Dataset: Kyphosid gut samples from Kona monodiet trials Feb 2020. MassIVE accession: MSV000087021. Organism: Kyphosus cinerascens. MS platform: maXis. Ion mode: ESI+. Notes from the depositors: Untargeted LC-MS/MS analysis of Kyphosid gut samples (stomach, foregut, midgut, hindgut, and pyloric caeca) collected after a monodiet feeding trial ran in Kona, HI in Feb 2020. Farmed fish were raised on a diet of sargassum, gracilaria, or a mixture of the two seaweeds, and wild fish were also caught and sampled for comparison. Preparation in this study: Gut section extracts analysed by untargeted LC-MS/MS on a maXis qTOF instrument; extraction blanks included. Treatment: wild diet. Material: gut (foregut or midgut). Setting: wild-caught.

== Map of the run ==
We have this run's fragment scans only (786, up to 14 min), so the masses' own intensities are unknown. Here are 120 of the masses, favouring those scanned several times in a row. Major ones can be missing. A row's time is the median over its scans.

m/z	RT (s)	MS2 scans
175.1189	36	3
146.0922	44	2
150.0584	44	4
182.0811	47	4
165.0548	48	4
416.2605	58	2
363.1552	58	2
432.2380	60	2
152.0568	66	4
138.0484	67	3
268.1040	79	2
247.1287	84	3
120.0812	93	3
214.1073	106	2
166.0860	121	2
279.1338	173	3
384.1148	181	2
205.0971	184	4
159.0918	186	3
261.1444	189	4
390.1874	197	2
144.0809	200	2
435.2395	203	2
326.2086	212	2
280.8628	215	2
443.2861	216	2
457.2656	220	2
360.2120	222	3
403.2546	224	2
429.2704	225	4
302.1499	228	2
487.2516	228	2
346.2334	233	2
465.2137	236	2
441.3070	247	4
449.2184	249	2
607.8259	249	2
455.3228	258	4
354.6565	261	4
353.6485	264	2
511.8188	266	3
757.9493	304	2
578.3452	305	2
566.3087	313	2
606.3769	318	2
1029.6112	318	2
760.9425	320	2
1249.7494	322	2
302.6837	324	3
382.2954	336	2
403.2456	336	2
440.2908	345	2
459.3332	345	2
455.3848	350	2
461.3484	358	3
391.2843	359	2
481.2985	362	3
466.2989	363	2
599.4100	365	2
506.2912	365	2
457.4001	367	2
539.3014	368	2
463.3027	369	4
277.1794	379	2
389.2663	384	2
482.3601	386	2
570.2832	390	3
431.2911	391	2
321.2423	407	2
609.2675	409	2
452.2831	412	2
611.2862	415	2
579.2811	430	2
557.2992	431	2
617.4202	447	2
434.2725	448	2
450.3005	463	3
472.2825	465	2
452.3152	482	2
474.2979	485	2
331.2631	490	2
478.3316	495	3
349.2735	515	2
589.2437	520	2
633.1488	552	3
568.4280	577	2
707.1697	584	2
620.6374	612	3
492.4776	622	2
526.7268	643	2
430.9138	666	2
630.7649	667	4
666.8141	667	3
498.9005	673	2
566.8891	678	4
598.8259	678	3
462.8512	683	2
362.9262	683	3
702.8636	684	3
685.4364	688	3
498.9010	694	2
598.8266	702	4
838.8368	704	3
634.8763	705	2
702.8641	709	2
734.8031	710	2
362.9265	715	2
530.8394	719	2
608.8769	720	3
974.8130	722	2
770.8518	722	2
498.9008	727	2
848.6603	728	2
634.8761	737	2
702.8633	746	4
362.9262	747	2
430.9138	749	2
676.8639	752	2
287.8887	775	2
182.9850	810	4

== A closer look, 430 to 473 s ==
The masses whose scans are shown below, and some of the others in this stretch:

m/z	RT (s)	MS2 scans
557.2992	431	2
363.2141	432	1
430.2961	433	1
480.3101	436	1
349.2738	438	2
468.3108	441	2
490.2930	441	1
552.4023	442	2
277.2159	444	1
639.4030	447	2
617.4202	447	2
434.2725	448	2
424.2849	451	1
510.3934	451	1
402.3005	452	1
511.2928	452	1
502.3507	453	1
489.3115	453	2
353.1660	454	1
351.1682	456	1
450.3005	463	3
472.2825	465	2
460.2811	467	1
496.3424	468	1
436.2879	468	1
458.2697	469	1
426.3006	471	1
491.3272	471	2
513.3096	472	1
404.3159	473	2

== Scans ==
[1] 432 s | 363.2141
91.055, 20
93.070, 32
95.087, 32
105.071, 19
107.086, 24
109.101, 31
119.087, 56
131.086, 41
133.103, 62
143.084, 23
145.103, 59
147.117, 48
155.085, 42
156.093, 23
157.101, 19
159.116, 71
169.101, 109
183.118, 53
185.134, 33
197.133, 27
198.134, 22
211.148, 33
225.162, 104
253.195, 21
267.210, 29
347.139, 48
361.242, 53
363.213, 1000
Low-mass fragments fit 147.117 C11H15+, 131.086 C10H11+, 109.101 C8H13+, 107.086 C8H11+, 93.070 C7H9+, 91.055 C7H7+. Often a marker: 91.055 (benzyl or tropylium); isomers are possible. No formula scored well. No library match.

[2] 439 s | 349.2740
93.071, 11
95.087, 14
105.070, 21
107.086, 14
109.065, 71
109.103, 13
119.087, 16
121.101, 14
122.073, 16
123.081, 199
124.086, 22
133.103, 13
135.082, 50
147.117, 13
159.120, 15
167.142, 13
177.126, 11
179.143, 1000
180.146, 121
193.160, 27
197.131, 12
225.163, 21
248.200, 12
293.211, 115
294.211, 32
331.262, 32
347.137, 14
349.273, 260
Likely formula C22H36O3 ([M+H]+, ion C22H37O3+).
Chance of each structure for C22H36O3 [M+H]+: 12,15-Epoxy-13,14-dimethyleicosa-10,12,14-trienoic acid, CCCCCc1oc(C=CCCCCCCCCC(=O)O)c(C)c1C: 0.50; 10-(4-octylfuran-3-yl)dec-8-enoic acid, CCCCCCCCc1cocc1CC=CCCCCCCC(=O)O: 0.04; none of these: 0.46
Peak assignments: m/z 109.065 C7H9O+; m/z 123.081 C8H11O+; m/z 179.143 C12H19O+ loss of C10H18O2; m/z 293.211 C18H29O3+ loss of C4H8; m/z 349.273 precursor

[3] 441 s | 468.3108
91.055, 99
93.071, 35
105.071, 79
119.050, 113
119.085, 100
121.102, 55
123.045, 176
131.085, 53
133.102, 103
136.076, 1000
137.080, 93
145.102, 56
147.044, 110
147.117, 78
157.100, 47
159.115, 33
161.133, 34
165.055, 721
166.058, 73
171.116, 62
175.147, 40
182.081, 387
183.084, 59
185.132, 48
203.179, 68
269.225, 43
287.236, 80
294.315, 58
[M+H]+ of FA 20:4 amide of tyrosine, C29H41NO4; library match, given at the level the spectrum supports.
Peak assignments: m/z 93.071 C7H9+; m/z 105.071 C8H9+; m/z 119.050 C8H7O+; m/z 119.085 C9H11+; m/z 121.102 C9H13+; m/z 123.045 C7H7O2+; m/z 131.085 C10H11+; m/z 133.102 C10H13+; m/z 136.076 C8H10NO+; m/z 145.102 C11H13+; m/z 147.044 C9H7O2+; m/z 147.117 C11H15+; m/z 161.133 C12H17+; m/z 165.055 C9H9O3+; m/z 185.132 C14H17+; m/z 203.179 C15H23+

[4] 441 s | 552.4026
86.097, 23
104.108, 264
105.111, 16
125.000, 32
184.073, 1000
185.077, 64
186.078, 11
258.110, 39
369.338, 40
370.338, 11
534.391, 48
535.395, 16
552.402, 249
[M+H]+ of LPC 20:0, C28H58NO7P (rule-based lipid annotation).
Peak assignments: m/z 104.108 C5H14NO+; m/z 184.073 C5H15NO4P+; m/z 369.338 C23H45O3+ loss of C5H14NO4P; m/z 552.402 precursor

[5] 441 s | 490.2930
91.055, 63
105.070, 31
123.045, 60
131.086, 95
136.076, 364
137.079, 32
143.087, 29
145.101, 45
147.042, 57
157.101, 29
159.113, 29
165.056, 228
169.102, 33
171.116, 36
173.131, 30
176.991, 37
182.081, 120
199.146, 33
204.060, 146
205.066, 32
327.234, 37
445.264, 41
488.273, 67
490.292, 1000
Appears at about the same time as scan 3, and together they fit one molecule, C29H41NO4, as [M+H]+ there and [M+Na]+ here. That would make the ion C29H41NNaO4+.
Peak assignments: m/z 91.055 C7H7+; m/z 105.070 C8H9+; m/z 123.045 C7H7O2+; m/z 131.086 C10H11+; m/z 136.076 C8H10NO+; m/z 143.087 C11H11+; m/z 145.101 C11H13+; m/z 147.042 C7H8NaO2+; m/z 157.101 C12H13+; m/z 165.056 C9H9O3+; m/z 169.102 C13H13+; m/z 182.081 C9H12NO3+; m/z 490.292 precursor

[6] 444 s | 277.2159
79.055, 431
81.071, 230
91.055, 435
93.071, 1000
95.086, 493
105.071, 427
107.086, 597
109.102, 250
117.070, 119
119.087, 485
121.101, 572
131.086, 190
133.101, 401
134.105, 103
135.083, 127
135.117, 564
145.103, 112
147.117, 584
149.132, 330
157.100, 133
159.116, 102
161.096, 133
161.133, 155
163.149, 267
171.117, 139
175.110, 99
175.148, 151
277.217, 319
Ion formula C18H29O2+; adduct and structure open.
Peak assignments: m/z 79.055 C6H7+ loss of C12H22O2; m/z 81.071 C6H9+ loss of C12H20O2; m/z 91.055 C7H7+ loss of C11H22O2; m/z 93.071 C7H9+ loss of C11H20O2; m/z 95.086 C7H11+ loss of C11H18O2; m/z 105.071 C8H9+ loss of C10H20O2; m/z 107.086 C8H11+ loss of C10H18O2; m/z 109.102 C8H13+ loss of C10H16O2; m/z 117.070 C9H9+ loss of C9H20O2; m/z 119.087 C9H11+ loss of C9H18O2; m/z 121.101 C9H13+ loss of C9H16O2; m/z 131.086 C10H11+ loss of C8H18O2; m/z 133.101 C10H13+ loss of C8H16O2; m/z 135.117 C10H15+ loss of C8H14O2; m/z 147.117 C11H15+ loss of C7H14O2; m/z 149.132 C11H17+ loss of C7H12O2; m/z 161.096 C11H13O+ loss of C7H16O; m/z 161.133 C12H17+ loss of C6H12O2; m/z 163.149 C12H19+ loss of C6H10O2; m/z 175.148 C13H19+ loss of C5H10O2; m/z 277.217 precursor

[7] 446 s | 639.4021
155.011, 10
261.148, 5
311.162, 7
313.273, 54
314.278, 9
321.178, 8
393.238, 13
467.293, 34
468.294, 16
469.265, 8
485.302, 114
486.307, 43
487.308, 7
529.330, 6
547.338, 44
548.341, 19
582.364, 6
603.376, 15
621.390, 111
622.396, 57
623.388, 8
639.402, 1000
Likely formula C40H56O5 ([M+Na]+, ion C40H56NaO5+).

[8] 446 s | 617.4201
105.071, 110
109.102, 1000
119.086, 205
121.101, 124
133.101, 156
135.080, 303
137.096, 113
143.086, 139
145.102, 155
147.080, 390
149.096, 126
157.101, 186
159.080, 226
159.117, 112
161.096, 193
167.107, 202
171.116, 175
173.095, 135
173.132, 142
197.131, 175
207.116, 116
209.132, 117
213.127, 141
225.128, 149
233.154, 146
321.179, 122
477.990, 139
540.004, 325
Elutes with scan 7, and the two masses fit one molecule, C40H56O5, as [M+Na]+ there and [M+H]+ here. So this ion is probably C40H57O5+.
Chance of each structure for C40H56O5 [M+H]+: Fucoxanthinol, CC(C=C=C1C(C)(C)CC(O)CC1(C)O)=CC=CC(C)=CC=CC=C(C)C=CC=C(C)C(=O)CC12OC1(C)CC(O)CC2(C)C: 0.44; Allenicmytiloxanthin, CC(C=C=C1C(C)(C)CC(O)CC1(C)O)=CC=CC(C)=CC=CC=C(C)C=CC=C(C)C(O)=CC(=O)C1(C)CC(O)CC1(C)C: 0.05; CC(C=CC=C(C)C=CC12OC1(C)CC(O)CC2(C)C)=CC=CC=C(C)C=CC=C(C=C=C1C(C)(C)CC(O)CC1(C)O)CO: 0.05; none of these: 0.46
Peak assignments: m/z 109.102 C8H13+; m/z 119.086 C9H11+; m/z 121.101 C9H13+; m/z 133.101 C10H13+; m/z 135.080 C9H11O+; m/z 137.096 C9H13O+; m/z 143.086 C11H11+; m/z 145.102 C11H13+; m/z 147.080 C10H11O+; m/z 149.096 C10H13O+; m/z 157.101 C12H13+; m/z 159.080 C11H11O+; m/z 159.117 C12H15+; m/z 161.096 C11H13O+; m/z 167.107 C10H15O2+; m/z 173.132 C13H17+; m/z 213.127 C15H17O+; m/z 225.128 C16H17O+; m/z 233.154 C15H21O2+

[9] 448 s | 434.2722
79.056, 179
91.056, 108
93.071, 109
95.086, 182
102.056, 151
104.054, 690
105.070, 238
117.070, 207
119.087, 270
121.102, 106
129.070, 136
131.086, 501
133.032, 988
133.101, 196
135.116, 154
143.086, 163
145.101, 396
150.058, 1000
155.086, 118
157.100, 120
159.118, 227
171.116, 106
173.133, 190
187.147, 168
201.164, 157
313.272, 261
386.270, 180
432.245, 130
C25H39NO3S, seen as [M+H]+: FA 20:5 amide of methionine.
Peak assignments: m/z 93.071 C7H9+; m/z 95.086 C7H11+; m/z 102.056 C4H8NO2+; m/z 104.054 C4H10NS+; m/z 105.070 C8H9+; m/z 117.070 C9H9+; m/z 119.087 C9H11+; m/z 121.102 C9H13+; m/z 129.070 C10H9+; m/z 131.086 C10H11+; m/z 133.032 C5H9O2S+; m/z 133.101 C10H13+; m/z 135.116 C10H15+; m/z 143.086 C11H11+; m/z 145.101 C11H13+; m/z 150.058 C5H12NO2S+; m/z 155.086 C12H11+; m/z 159.118 C12H15+; m/z 173.133 C13H17+; m/z 201.164 C15H21+; m/z 386.270 C24H36NO3+ loss of CH4S

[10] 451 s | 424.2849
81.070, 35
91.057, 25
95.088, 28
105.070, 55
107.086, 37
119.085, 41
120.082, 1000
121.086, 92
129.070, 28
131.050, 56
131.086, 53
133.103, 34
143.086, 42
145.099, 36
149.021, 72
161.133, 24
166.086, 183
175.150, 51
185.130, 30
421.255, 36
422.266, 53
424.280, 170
Likely formula C27H37NO3 ([M+H]+, ion C27H38NO3+).
Peak assignments: m/z 105.070 C8H9+; m/z 119.085 C9H11+; m/z 120.082 C8H10N+; m/z 131.050 C9H7O+; m/z 131.086 C10H11+; m/z 143.086 C11H11+; m/z 166.086 C9H12NO2+

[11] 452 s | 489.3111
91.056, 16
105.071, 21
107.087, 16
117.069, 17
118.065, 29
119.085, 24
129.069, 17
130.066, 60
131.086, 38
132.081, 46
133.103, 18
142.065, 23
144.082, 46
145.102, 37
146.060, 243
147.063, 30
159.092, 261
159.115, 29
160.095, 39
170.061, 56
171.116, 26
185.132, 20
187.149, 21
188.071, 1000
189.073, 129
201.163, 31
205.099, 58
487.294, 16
Lipid FA 20:5 amide of tryptophan (C31H40N2O3, [M+H]+), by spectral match.
Peak assignments: m/z 105.071 C8H9+; m/z 118.065 C8H8N+; m/z 119.085 C9H11+; m/z 129.069 C10H9+; m/z 130.066 C9H8N+; m/z 131.086 C10H11+; m/z 132.081 C9H10N+; m/z 142.065 C10H8N+; m/z 144.082 C10H10N+; m/z 145.102 C11H13+; m/z 146.060 C9H8NO+; m/z 159.092 C10H11N2+; m/z 170.061 C11H8NO+; m/z 187.149 C14H19+; m/z 188.071 C11H10NO2+; m/z 205.099 C11H13N2O2+

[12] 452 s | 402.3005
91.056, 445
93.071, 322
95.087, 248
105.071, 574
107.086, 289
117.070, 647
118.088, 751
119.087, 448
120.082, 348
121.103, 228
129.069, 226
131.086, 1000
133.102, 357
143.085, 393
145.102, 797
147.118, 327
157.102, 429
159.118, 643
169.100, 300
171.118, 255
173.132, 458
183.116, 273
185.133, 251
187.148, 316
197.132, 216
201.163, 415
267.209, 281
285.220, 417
FA 20:5 amide of valine, C25H39NO3, [M+H]+ (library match). The chain is known only by its carbons and double bonds.
Peak assignments: m/z 93.071 C7H9+; m/z 95.087 C7H11+; m/z 105.071 C8H9+; m/z 107.086 C8H11+; m/z 117.070 C9H9+; m/z 119.087 C9H11+; m/z 129.069 C10H9+; m/z 131.086 C10H11+; m/z 133.102 C10H13+; m/z 143.085 C11H11+; m/z 145.102 C11H13+; m/z 147.118 C11H15+; m/z 157.102 C12H13+; m/z 159.118 C12H15+; m/z 171.118 C13H15+; m/z 173.132 C13H17+; m/z 185.133 C14H17+; m/z 197.132 C15H17+; m/z 201.163 C15H21+

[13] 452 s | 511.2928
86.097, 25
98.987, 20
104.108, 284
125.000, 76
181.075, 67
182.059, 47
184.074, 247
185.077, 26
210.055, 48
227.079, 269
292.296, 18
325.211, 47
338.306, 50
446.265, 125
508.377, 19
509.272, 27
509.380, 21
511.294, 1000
Appears at about the same time as scan 11, and together they fit one molecule, C31H40N2O3, as [M+H]+ there and [M+Na]+ here. Going by this scan only: Low-mass fragments fit 104.108 C5H14NO+, 86.097 C5H12N+. Often a marker: 104.108 (choline); isomers are possible. No formula scored well. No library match.

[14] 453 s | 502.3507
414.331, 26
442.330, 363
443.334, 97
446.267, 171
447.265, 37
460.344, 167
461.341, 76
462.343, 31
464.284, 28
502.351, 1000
Ion formula C28H49NNaO5+; adduct and structure open. Another ion of the same compound would help confirm this.
Peak assignments: m/z 442.330 C26H45NNaO3+ loss of C2H4O2; m/z 460.344 C28H46NO4+; m/z 502.351 precursor

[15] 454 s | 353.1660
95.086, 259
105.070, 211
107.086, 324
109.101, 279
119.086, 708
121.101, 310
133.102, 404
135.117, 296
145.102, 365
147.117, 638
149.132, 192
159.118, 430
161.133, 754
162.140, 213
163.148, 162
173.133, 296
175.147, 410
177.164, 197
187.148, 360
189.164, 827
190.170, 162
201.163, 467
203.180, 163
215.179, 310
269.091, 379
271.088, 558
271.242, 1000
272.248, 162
Low-mass fragments fit 173.133 C13H17+, 163.148 C12H19+, 161.133 C12H17+, 159.118 C12H15+, 147.117 C11H15+, 145.102 C11H13+, 135.117 C10H15+, 133.102 C10H13+, 121.101 C9H13+, 119.086 C9H11+, 109.101 C8H13+, 107.086 C8H11+, 105.070 C8H9+. No formula scored well. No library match.

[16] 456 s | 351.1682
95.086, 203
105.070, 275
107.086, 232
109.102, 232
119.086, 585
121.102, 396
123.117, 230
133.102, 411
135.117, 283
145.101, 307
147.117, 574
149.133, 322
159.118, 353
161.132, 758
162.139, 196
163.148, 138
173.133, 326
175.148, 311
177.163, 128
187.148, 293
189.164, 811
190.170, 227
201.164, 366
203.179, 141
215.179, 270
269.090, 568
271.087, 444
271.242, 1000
Low-mass fragments fit 173.133 C13H17+, 163.148 C12H19+, 159.118 C12H15+, 149.133 C11H17+, 147.117 C11H15+, 135.117 C10H15+, 133.102 C10H13+, 123.117 C9H15+, 121.102 C9H13+, 119.086 C9H11+, 107.086 C8H11+, 105.070 C8H9+, 95.086 C7H11+. No formula scored well. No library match.

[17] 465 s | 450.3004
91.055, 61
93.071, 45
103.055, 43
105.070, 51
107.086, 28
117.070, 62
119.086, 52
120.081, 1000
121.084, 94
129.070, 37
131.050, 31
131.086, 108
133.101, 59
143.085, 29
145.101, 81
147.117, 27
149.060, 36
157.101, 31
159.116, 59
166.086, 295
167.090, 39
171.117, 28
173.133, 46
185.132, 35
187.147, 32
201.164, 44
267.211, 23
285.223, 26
C29H39NO3, seen as [M+H]+: FA 20:5 amide of phenylalanine.
Peak assignments: m/z 91.055 C7H7+; m/z 93.071 C7H9+; m/z 103.055 C8H7+; m/z 105.070 C8H9+; m/z 107.086 C8H11+; m/z 117.070 C9H9+; m/z 119.086 C9H11+; m/z 120.081 C8H10N+; m/z 129.070 C10H9+; m/z 131.050 C9H7O+; m/z 131.086 C10H11+; m/z 133.101 C10H13+; m/z 143.085 C11H11+; m/z 145.101 C11H13+; m/z 147.117 C11H15+; m/z 149.060 C9H9O2+; m/z 157.101 C12H13+; m/z 159.116 C12H15+; m/z 166.086 C9H12NO2+; m/z 171.117 C13H15+; m/z 173.133 C13H17+; m/z 185.132 C14H17+; m/z 201.164 C15H21+; m/z 267.211 C20H27+ loss of C9H13NO3; m/z 285.223 C20H29O+ loss of C9H11NO2

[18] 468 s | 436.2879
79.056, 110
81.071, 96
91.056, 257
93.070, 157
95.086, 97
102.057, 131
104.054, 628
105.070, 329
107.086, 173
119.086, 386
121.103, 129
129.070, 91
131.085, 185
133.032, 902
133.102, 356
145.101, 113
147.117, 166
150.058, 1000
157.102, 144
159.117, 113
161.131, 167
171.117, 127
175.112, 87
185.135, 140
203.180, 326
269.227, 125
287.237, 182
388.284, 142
Likely formula C25H41NO3S ([M+H]+, ion C25H42NO3S+).
Peak assignments: m/z 93.070 C7H9+; m/z 95.086 C7H11+; m/z 104.054 C4H10NS+; m/z 105.070 C8H9+; m/z 107.086 C8H11+; m/z 119.086 C9H11+; m/z 129.070 C10H9+; m/z 131.085 C10H11+; m/z 133.032 C5H9O2S+; m/z 133.102 C10H13+; m/z 145.101 C11H13+; m/z 147.117 C11H15+; m/z 150.058 C5H12NO2S+; m/z 157.102 C12H13+; m/z 159.117 C12H15+; m/z 171.117 C13H15+; m/z 175.112 C12H15O+; m/z 203.180 C15H23+; m/z 269.227 C20H29+ loss of C5H13NO3S; m/z 287.237 C20H31O+ loss of C5H11NO2S

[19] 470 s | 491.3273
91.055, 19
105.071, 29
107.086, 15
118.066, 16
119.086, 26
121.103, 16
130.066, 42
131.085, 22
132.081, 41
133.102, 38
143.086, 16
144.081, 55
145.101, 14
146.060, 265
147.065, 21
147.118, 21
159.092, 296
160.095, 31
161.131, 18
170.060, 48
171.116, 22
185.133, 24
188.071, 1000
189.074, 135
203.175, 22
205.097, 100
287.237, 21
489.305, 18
Tentatively the lipid FA 20:4 amide of tryptophan (C31H42N2O3, [M+H]+).
Peak assignments: m/z 130.066 C9H8N+; m/z 132.081 C9H10N+; m/z 144.081 C10H10N+; m/z 146.060 C9H8NO+; m/z 159.092 C10H11N2+; m/z 170.060 C11H8NO+; m/z 188.071 C11H10NO2+; m/z 205.097 C11H13N2O2+

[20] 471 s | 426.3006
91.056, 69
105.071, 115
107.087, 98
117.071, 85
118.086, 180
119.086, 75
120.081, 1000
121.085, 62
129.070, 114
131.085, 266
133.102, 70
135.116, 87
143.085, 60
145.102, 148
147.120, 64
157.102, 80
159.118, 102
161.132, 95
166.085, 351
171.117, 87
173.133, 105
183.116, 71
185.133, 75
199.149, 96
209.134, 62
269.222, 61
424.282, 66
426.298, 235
Likely formula C27H39NO3 ([M+H]+, ion C27H40NO3+).
Peak assignments: m/z 105.071 C8H9+; m/z 117.071 C9H9+; m/z 118.086 C5H12NO2+; m/z 119.086 C9H11+; m/z 120.081 C8H10N+; m/z 129.070 C10H9+; m/z 131.085 C10H11+; m/z 133.102 C10H13+; m/z 135.116 C10H15+; m/z 143.085 C11H11+; m/z 145.102 C11H13+; m/z 157.102 C12H13+; m/z 159.118 C12H15+; m/z 171.117 C13H15+; m/z 173.133 C13H17+; m/z 185.133 C14H17+; m/z 199.149 C15H19+; m/z 209.134 C16H17+; m/z 426.298 precursor

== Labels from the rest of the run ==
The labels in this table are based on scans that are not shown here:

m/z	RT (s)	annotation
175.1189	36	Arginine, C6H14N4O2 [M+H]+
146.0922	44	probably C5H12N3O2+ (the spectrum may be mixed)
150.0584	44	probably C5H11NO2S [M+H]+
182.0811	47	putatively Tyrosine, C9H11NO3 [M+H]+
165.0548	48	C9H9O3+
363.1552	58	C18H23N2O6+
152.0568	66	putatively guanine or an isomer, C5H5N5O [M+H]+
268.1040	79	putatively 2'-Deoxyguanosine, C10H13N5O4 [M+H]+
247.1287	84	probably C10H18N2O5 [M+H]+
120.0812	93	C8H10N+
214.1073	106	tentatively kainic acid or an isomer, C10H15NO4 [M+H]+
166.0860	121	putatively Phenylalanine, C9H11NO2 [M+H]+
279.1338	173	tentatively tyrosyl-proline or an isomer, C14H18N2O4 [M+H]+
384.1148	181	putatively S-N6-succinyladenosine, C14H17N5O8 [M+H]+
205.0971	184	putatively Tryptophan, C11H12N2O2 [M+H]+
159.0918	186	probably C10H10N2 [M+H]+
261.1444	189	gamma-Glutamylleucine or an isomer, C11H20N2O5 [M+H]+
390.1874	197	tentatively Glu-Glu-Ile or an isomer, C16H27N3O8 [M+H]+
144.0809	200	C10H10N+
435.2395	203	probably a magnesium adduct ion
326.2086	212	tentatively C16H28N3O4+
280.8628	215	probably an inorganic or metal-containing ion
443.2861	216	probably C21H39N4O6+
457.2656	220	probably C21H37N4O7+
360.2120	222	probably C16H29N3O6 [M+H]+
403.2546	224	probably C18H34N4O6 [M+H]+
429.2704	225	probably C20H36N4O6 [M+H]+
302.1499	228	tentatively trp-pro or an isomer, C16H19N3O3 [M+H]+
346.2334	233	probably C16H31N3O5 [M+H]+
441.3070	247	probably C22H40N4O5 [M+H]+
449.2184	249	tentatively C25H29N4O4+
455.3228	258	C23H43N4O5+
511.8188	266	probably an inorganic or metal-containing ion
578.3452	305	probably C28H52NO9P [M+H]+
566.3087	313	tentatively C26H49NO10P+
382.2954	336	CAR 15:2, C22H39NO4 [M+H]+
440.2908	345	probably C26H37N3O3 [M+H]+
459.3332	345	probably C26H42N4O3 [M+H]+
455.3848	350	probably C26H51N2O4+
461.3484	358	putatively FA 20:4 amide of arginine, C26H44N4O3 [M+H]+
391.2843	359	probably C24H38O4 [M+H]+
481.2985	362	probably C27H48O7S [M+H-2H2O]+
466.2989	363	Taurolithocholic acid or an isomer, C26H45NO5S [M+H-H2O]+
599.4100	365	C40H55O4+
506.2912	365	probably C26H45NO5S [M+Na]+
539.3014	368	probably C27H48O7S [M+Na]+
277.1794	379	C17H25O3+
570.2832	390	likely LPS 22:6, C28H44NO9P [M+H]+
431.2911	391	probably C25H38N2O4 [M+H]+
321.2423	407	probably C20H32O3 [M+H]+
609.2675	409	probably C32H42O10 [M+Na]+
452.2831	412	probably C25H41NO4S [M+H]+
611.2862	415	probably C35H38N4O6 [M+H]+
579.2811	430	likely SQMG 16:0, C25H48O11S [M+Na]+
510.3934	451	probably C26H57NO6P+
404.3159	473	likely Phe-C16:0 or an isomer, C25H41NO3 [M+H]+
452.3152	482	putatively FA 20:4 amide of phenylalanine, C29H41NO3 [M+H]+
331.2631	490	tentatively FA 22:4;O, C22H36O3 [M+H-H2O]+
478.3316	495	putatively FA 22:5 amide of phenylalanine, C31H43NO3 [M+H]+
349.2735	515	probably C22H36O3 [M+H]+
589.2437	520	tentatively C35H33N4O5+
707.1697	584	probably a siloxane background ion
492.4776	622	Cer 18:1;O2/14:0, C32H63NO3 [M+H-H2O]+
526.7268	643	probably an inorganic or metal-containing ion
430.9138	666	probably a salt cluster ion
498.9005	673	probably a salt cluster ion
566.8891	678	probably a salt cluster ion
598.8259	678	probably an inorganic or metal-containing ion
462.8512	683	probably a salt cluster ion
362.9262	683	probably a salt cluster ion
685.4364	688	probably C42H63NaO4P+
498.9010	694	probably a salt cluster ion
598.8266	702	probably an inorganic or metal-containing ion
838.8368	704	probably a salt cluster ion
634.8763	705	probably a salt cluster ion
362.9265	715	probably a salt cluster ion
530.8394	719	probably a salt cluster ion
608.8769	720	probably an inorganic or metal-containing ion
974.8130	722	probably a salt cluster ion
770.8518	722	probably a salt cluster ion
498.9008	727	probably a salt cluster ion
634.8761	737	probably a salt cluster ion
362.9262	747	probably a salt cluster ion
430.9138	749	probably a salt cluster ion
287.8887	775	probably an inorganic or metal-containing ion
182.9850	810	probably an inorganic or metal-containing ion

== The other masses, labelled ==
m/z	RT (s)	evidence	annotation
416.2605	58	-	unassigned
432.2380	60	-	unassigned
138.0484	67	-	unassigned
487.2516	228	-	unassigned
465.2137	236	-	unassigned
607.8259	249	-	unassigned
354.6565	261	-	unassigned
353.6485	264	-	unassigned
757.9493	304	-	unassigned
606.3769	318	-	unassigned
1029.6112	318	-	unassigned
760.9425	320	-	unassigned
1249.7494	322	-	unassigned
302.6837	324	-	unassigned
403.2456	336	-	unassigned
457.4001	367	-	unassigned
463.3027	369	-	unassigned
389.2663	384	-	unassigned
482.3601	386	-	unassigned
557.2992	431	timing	probably [M+H]+ of the molecule that gives 579.2811 (likely SQMG 16:0)
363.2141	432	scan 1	unassigned
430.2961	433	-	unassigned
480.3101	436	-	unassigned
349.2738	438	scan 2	probably C22H36O3 [M+H]+
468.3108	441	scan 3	putatively FA 20:4 amide of tyrosine, C29H41NO4 [M+H]+
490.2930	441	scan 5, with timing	probably [M+Na]+ of the molecule that gives 468.3108 (putatively FA 20:4 amide of tyrosine)
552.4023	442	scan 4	LPC 20:0, C28H58NO7P [M+H]+
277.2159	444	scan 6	C18H29O2+
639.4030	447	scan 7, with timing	probably [M+Na]+ of the molecule that gives 617.4202 (C40H56O5)
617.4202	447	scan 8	probably C40H56O5 [M+H]+
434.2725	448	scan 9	putatively FA 20:5 amide of methionine, C25H39NO3S [M+H]+
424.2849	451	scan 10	probably C27H37NO3 [M+H]+
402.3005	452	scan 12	putatively FA 20:5 amide of valine, C25H39NO3 [M+H]+
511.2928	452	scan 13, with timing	probably [M+Na]+ of the molecule that gives 489.3115 (putatively FA 20:5 amide of tryptophan)
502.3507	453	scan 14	probably C28H49NNaO5+
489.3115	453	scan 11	putatively FA 20:5 amide of tryptophan, C31H40N2O3 [M+H]+
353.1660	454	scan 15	unassigned
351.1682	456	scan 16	unassigned
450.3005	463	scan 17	putatively FA 20:5 amide of phenylalanine, C29H39NO3 [M+H]+
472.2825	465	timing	probably [M+Na]+ of the molecule that gives 450.3005 (putatively FA 20:5 amide of phenylalanine)
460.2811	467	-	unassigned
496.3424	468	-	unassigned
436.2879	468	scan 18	probably C25H41NO3S [M+H]+
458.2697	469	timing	probably [M+Na]+ of the molecule that gives 436.2879 (C25H41NO3S)
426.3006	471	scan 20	probably C27H39NO3 [M+H]+
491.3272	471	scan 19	tentatively FA 20:4 amide of tryptophan, C31H42N2O3 [M+H]+
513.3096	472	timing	probably [M+Na]+ of the molecule that gives 491.3272 (tentatively FA 20:4 amide of tryptophan)
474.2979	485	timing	probably [M+Na]+ of the molecule that gives 452.3152 (putatively FA 20:4 amide of phenylalanine)
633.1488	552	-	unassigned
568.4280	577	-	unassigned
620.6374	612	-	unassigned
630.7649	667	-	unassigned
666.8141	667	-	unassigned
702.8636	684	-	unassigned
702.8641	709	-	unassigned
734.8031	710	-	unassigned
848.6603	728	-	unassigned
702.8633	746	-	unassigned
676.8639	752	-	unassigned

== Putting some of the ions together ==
- At 430 s, 2 masses probably come from one molecule, likely SQMG 16:0 (C25H48O11S): 579.2811 [M+Na]+ and 557.2992 [M+H]+.
- At 441 s, 2 masses probably come from one molecule, putatively FA 20:4 amide of tyrosine (C29H41NO4): 468.3108 [M+H]+ and 490.2930 [M+Na]+.
- At 447 s, 2 masses probably come from one molecule, C40H56O5: 617.4202 [M+H]+ and 639.4030 [M+Na]+.
- At 453 s, 2 masses probably come from one molecule, putatively FA 20:5 amide of tryptophan (C31H40N2O3): 489.3115 [M+H]+ and 511.2928 [M+Na]+.
- At 463 s, 2 masses probably come from one molecule, putatively FA 20:5 amide of phenylalanine (C29H39NO3): 450.3005 [M+H]+ and 472.2825 [M+Na]+.
- At 468 s, 2 masses probably come from one molecule, C25H41NO3S: 436.2879 [M+H]+ and 458.2697 [M+Na]+.
- At 471 s, 2 masses probably come from one molecule, tentatively FA 20:4 amide of tryptophan (C31H42N2O3): 491.3272 [M+H]+ and 513.3096 [M+Na]+.
- At 482 s, 2 masses probably come from one molecule, putatively FA 20:4 amide of phenylalanine (C29H41NO3): 452.3152 [M+H]+ and 474.2979 [M+Na]+.